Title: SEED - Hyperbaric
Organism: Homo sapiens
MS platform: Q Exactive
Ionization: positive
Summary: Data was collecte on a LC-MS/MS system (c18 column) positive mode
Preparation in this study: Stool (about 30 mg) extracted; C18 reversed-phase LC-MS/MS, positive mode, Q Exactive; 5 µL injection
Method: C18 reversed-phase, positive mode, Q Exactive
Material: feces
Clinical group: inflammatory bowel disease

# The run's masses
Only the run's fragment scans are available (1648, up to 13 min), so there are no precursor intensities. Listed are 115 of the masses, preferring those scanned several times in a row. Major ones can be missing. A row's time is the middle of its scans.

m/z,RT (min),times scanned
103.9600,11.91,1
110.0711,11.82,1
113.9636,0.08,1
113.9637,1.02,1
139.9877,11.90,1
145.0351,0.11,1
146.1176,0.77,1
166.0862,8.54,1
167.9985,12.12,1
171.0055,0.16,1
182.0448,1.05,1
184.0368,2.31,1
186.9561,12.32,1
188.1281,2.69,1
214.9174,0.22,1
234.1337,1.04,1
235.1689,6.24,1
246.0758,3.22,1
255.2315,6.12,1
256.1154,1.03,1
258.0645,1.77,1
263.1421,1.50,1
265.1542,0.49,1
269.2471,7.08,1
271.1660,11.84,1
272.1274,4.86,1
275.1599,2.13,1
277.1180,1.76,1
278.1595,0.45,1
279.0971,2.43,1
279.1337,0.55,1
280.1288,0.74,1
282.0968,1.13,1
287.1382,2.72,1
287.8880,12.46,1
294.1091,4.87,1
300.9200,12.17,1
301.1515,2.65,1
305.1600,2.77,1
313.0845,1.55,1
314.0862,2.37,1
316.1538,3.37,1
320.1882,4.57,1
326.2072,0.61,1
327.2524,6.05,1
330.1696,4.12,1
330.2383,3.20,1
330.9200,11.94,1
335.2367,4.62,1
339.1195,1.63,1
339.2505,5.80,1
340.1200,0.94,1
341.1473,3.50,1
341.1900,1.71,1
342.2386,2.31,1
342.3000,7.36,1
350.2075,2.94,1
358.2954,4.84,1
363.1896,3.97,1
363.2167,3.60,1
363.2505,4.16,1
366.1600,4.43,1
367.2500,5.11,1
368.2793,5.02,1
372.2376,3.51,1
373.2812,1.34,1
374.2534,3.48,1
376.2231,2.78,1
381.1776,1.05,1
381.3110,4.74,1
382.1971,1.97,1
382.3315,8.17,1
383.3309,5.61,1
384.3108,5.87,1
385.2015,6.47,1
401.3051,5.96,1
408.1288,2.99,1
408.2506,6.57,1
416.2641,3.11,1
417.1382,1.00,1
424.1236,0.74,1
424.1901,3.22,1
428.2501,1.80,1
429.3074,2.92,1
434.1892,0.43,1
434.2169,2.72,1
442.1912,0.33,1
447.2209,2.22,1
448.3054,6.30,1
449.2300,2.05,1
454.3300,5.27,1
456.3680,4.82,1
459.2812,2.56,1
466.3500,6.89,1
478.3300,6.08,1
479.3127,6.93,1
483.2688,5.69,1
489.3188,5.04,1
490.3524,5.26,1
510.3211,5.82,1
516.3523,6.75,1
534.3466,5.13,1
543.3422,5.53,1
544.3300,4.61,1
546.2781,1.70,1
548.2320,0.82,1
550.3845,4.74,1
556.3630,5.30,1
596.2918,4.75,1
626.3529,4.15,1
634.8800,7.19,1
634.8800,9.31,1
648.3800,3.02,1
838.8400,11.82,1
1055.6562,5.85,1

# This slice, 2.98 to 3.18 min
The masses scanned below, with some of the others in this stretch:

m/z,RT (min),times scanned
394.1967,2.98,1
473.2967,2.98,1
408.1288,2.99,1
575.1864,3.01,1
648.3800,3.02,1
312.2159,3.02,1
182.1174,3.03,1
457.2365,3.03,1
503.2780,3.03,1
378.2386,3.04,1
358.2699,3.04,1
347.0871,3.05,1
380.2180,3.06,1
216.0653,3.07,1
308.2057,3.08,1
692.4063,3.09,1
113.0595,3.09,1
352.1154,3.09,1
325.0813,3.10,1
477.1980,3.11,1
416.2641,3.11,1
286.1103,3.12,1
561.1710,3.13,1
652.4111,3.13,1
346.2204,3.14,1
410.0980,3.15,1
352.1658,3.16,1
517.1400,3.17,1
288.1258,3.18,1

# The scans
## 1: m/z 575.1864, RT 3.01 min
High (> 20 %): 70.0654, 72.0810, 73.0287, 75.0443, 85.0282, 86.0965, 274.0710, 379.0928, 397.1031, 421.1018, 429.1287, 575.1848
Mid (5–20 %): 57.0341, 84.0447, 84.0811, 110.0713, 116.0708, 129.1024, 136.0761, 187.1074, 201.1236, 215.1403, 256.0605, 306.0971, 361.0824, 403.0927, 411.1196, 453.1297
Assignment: Candidate ion formulas, none certain: C27H31N2O12+ 0.55. The first would be C27H30N2O12 as [M+H]+. Neutral losses: C6H10O4 to 429.1287. By mass alone: 86.0965 C5H12N+, 75.0443 C3H7O2+, 73.0287 C3H5O2+, 72.0810 C4H10N+, 70.0654 C4H8N+.

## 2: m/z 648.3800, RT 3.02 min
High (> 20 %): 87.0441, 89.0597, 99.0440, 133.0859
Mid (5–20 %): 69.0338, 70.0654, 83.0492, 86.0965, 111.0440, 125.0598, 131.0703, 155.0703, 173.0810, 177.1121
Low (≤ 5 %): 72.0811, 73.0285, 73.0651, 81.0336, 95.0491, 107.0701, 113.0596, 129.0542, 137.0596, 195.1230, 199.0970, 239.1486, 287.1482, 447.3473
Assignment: Ion C28H58NO15+, likely [M+NH4]+ of C28H54O15; structure open.
Possible structures for C28H54O15 [M+NH4]+ (probability): OCCOCCOCCOCCOCCOCCOC1COC2C(OCCOCCOCCOCCOCCO)COC12 (in silico): 14%; none of these: 86%

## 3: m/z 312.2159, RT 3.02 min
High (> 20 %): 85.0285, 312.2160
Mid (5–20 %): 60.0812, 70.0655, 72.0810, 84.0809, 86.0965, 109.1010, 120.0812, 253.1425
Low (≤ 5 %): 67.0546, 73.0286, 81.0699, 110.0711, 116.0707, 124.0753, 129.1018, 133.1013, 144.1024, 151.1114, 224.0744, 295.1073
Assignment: Lipid: CAR 10:2 (C17H29NO4, [M+H]+).

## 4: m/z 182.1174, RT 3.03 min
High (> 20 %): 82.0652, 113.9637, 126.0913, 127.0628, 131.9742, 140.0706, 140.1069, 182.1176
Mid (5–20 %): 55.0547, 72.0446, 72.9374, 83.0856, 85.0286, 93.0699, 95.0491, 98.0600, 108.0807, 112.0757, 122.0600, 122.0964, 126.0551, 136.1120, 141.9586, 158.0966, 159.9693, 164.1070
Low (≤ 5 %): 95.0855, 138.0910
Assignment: Composition C10H16NO2+; not identified further.
Possible structures for C10H15NO2 [M+H]+ (probability): 2,5-dimethyl-4-(1-pyrrolidinyl)-3(2h)-furanone, CC1=C(N2CCCC2)C(=O)C(C)O1: 19%; CC(=O)C12OC1CCC1CCC2N1: 3%; none of these: 78%

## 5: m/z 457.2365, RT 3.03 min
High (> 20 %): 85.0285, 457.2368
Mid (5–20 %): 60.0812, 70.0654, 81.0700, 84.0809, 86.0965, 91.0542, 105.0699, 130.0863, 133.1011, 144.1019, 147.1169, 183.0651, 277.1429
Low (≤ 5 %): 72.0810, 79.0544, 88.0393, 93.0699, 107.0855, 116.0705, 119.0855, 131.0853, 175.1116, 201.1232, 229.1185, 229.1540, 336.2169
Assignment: Tentative composition C22H37N2O6S+.

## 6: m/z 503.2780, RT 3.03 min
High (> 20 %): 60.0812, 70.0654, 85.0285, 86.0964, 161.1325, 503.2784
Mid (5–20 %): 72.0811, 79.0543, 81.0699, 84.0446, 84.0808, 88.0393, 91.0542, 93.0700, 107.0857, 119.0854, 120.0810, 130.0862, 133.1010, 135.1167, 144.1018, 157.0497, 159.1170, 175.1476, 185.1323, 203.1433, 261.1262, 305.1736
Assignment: Candidate ion formulas, none certain: C24H43N2O7S+ 0.26. By mass alone: 161.1325 C12H17+, 86.0964 C5H12N+, 85.0285 C4H5O2+, 70.0654 C4H8N+, 60.0812 C3H10N+.

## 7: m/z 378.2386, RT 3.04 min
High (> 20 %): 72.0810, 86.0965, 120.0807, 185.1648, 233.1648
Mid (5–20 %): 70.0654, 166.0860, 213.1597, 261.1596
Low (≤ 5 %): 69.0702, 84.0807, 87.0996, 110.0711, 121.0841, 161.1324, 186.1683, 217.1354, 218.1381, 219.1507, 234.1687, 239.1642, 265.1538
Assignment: Ion C20H32N3O4+, likely [M+H]+ of C20H31N3O4; structure open.
Possible structures for C20H31N3O4 [M+H]+ (probability): Ile-Phe-Val, CCC(C)C(N)C(=O)NC(Cc1ccccc1)C(=O)NC(C(=O)O)C(C)C: 23%; Leu-Phe-Val, CC(C)CC(N)C(=O)NC(Cc1ccccc1)C(=O)NC(C(=O)O)C(C)C: 5%; Leu-Val-Phe, CC(C)CC(N)C(=O)NC(C(=O)NC(Cc1ccccc1)C(=O)O)C(C)C: 4%; none of these: 68%

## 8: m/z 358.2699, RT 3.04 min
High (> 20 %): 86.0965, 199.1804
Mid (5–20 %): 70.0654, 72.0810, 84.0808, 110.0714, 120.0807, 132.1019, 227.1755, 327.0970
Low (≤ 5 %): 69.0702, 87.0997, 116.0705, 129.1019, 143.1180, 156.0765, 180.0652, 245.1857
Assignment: Ion C18H36N3O4+, likely [M+H]+ of C18H35N3O4; structure open.
Possible structures for C18H35N3O4 [M+H]+ (probability): Leu-leu-leu, CC(C)CC(N)C(=O)NC(CC(C)C)C(=O)NC(CC(C)C)C(=O)O: 15%; Ile-Ile-Ile, CCC(C)C(N)C(=O)NC(C(=O)NC(C(=O)O)C(C)CC)C(C)CC: 4%; none of these: 81%

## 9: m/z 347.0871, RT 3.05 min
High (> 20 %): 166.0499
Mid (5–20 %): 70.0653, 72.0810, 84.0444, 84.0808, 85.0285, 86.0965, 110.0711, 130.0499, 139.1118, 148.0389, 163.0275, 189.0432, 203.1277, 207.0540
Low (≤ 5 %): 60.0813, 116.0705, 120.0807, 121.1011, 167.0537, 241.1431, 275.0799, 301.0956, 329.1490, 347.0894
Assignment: By mass alone: 130.0499 C5H8NO3+, 86.0965 C5H12N+, 85.0285 C4H5O2+, 84.0444 C4H6NO+, 70.0653 C4H8N+.

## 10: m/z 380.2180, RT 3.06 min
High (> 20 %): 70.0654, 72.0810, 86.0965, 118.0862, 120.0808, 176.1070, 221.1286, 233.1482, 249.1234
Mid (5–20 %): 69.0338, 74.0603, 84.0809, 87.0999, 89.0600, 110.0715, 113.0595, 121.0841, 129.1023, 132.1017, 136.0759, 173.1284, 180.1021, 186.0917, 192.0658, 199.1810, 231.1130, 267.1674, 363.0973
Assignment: Ion C19H30N3O5+, likely [M+H]+ of C19H29N3O5; structure open.

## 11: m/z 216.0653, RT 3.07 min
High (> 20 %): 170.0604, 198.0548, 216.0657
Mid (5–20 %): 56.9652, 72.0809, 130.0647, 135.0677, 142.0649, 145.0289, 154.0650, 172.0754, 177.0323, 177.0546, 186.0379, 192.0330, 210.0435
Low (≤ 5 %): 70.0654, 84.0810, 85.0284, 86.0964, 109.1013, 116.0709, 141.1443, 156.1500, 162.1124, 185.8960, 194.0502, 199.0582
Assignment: Ion C12H10NO3+, likely [M+H]+ of C12H9NO3; structure open.
Possible structures for C12H9NO3 [M+H]+ (probability): O=C(O)c1cccc(-c2ccncc2)c1O (in silico): 11%; none of these: 89%

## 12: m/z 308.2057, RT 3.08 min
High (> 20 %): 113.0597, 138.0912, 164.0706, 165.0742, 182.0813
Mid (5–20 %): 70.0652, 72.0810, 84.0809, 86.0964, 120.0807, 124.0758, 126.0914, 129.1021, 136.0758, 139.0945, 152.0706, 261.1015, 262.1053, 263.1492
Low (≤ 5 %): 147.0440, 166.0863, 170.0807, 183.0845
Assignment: Candidate ion formulas, none certain: C14H30NO6+ 0.13. By mass alone: 138.0912 C8H12NO+, 136.0758 C8H10NO+, 86.0964 C5H12N+, 84.0809 C5H10N+, 70.0652 C4H8N+.

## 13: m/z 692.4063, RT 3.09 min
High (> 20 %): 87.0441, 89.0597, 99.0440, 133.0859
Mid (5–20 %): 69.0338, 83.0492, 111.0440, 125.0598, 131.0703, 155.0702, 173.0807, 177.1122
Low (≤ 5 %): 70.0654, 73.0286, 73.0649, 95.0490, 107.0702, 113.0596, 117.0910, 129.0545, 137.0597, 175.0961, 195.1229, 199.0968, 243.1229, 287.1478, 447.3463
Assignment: Ion C30H62NO16+, likely [M+NH4]+ of C30H58O16; structure open.

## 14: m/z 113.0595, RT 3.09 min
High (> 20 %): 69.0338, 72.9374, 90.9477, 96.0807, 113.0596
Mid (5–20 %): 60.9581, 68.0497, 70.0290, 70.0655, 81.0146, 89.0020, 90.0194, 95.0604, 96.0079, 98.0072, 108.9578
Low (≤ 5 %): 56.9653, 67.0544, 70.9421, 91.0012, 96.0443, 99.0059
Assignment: By mass alone: 70.0290 C3H4NO+, 69.0338 C4H5O+, 68.0497 C4H6N+.

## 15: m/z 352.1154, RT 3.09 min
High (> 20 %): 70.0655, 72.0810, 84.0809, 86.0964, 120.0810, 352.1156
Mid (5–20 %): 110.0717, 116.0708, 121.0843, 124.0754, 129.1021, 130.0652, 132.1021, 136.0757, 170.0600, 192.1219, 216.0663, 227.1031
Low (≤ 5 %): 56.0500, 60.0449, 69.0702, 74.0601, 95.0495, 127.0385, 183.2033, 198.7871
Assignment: By mass alone: 120.0810 C8H10N+, 86.0964 C5H12N+, 84.0809 C5H10N+, 72.0810 C4H10N+, 70.0655 C4H8N+.

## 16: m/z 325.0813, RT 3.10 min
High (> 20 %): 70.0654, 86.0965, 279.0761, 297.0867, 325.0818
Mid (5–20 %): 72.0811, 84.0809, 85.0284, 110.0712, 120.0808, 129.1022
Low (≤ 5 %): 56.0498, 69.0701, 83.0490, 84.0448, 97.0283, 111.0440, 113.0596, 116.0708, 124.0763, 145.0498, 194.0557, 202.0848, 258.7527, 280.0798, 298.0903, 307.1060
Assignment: Tentative composition C17H13N2O5+.

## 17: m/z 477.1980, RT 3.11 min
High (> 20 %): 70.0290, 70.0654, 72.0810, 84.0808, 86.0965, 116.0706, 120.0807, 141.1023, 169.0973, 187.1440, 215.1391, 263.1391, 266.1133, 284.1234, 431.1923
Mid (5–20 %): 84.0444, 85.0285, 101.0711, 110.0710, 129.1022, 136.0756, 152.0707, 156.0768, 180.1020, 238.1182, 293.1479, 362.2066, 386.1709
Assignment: Candidate ion formulas, none certain: C22H29N4O8+ 0.31. Neutral losses: CH2O2 to 431.1923. By mass alone: 141.1023 C7H13N2O+, 120.0807 C8H10N+, 116.0706 C5H10NO2+, 86.0965 C5H12N+, 70.0654 C4H8N+.

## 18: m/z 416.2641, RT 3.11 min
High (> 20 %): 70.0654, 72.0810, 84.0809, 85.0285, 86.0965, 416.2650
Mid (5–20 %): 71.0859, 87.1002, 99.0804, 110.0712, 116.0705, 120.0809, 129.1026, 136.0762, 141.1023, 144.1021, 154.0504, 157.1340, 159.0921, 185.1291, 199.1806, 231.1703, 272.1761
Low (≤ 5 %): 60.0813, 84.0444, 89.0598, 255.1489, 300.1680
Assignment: By mass alone: 86.0965 C5H12N+, 85.0285 C4H5O2+, 84.0809 C5H10N+, 72.0810 C4H10N+, 70.0654 C4H8N+.

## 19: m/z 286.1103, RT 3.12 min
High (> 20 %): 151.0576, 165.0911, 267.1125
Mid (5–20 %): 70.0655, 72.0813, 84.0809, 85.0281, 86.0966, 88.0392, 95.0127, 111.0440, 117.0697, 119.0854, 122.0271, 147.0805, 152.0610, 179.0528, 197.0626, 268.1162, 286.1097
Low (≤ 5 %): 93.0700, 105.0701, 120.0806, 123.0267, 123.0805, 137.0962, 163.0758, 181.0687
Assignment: Tentative composition C13H20NO4S+.

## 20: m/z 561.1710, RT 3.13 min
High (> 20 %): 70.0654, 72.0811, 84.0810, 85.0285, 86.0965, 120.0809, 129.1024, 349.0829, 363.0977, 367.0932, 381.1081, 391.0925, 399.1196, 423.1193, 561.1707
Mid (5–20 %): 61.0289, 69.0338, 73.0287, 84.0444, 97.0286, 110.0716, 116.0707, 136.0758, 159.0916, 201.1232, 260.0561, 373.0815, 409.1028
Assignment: Candidate ion formulas, none certain: C18H35N4O12P2+ 0.14. Neutral losses: C6H10O5 to 399.1196, C6H12O6 to 381.1081. By mass alone: 120.0809 C8H10N+, 86.0965 C5H12N+, 84.0810 C5H10N+, 72.0811 C4H10N+, 70.0654 C4H8N+.

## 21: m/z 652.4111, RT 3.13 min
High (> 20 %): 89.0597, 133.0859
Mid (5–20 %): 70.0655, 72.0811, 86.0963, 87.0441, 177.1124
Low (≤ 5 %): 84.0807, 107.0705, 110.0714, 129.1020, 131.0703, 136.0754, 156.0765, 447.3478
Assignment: Likely HO-PEG14-OH, OCCOCCOCCOCCOCCOCCOCCOCCOCCOCCOCCOCCOCCOCCO (C28H58O15, [M+NH4]+). Class: Organooxygen compounds.
Possible structures for C28H58O15 [M+NH4]+ (probability): HO-PEG14-OH, OCCOCCOCCOCCOCCOCCOCCOCCOCCOCCOCCOCCOCCOCCO: 84%; none of these: 16%

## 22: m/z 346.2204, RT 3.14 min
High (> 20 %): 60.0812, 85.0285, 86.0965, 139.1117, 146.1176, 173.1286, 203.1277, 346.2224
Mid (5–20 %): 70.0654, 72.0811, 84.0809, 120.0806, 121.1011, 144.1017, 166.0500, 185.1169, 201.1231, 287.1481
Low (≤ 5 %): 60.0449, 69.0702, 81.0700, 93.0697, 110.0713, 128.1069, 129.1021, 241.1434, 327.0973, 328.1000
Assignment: Level 3: CAR 10:1;O2 | C17H31NO6 | [M+H]+. Only the carbons, unsaturation and extra oxygens of the chain are known.

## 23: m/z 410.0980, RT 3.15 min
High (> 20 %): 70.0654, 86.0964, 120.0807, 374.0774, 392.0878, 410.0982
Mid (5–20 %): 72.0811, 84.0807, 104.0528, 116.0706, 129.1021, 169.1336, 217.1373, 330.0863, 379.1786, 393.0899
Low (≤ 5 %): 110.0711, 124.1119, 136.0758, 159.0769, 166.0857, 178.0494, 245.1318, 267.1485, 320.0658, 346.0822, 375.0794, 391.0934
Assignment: Ion C20H16N3O7+, likely [M+H]+ of C20H15N3O7; structure open. A better scan would help confirm this.

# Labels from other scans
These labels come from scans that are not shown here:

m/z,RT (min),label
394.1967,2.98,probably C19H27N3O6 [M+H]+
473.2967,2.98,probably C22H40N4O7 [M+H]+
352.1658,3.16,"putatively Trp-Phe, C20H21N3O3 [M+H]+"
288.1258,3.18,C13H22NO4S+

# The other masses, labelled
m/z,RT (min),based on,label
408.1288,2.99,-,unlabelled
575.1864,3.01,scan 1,unlabelled
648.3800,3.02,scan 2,"probably C28H54O15 [M+NH4]+, in a PEG-type series, so probably a contaminant"
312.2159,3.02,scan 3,"CAR 10:2, C17H29NO4 [M+H]+"
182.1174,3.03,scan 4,C10H16NO2+
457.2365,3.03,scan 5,tentatively C22H37N2O6S+
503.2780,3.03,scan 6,unlabelled
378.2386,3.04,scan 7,probably C20H31N3O4 [M+H]+
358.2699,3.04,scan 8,probably C18H35N3O4 [M+H]+
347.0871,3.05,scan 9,unlabelled
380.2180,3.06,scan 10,probably C19H29N3O5 [M+H]+
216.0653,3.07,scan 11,probably C12H9NO3 [M+H]+
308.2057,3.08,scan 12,unlabelled
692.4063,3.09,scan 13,"probably C30H58O16 [M+NH4]+, in a PEG-type series, so probably a contaminant"
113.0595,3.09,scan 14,unlabelled
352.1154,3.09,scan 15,unlabelled
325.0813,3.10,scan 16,tentatively C17H13N2O5+
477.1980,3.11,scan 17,unlabelled
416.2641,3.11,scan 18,unlabelled
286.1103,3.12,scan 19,tentatively C13H20NO4S+
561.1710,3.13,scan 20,unlabelled
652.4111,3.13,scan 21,"likely HO-PEG14-OH, C28H58O15 [M+NH4]+, usually a lab contaminant"
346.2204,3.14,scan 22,"CAR 10:1;O2, C17H31NO6 [M+H]+"
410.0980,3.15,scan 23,probably C20H15N3O7 [M+H]+
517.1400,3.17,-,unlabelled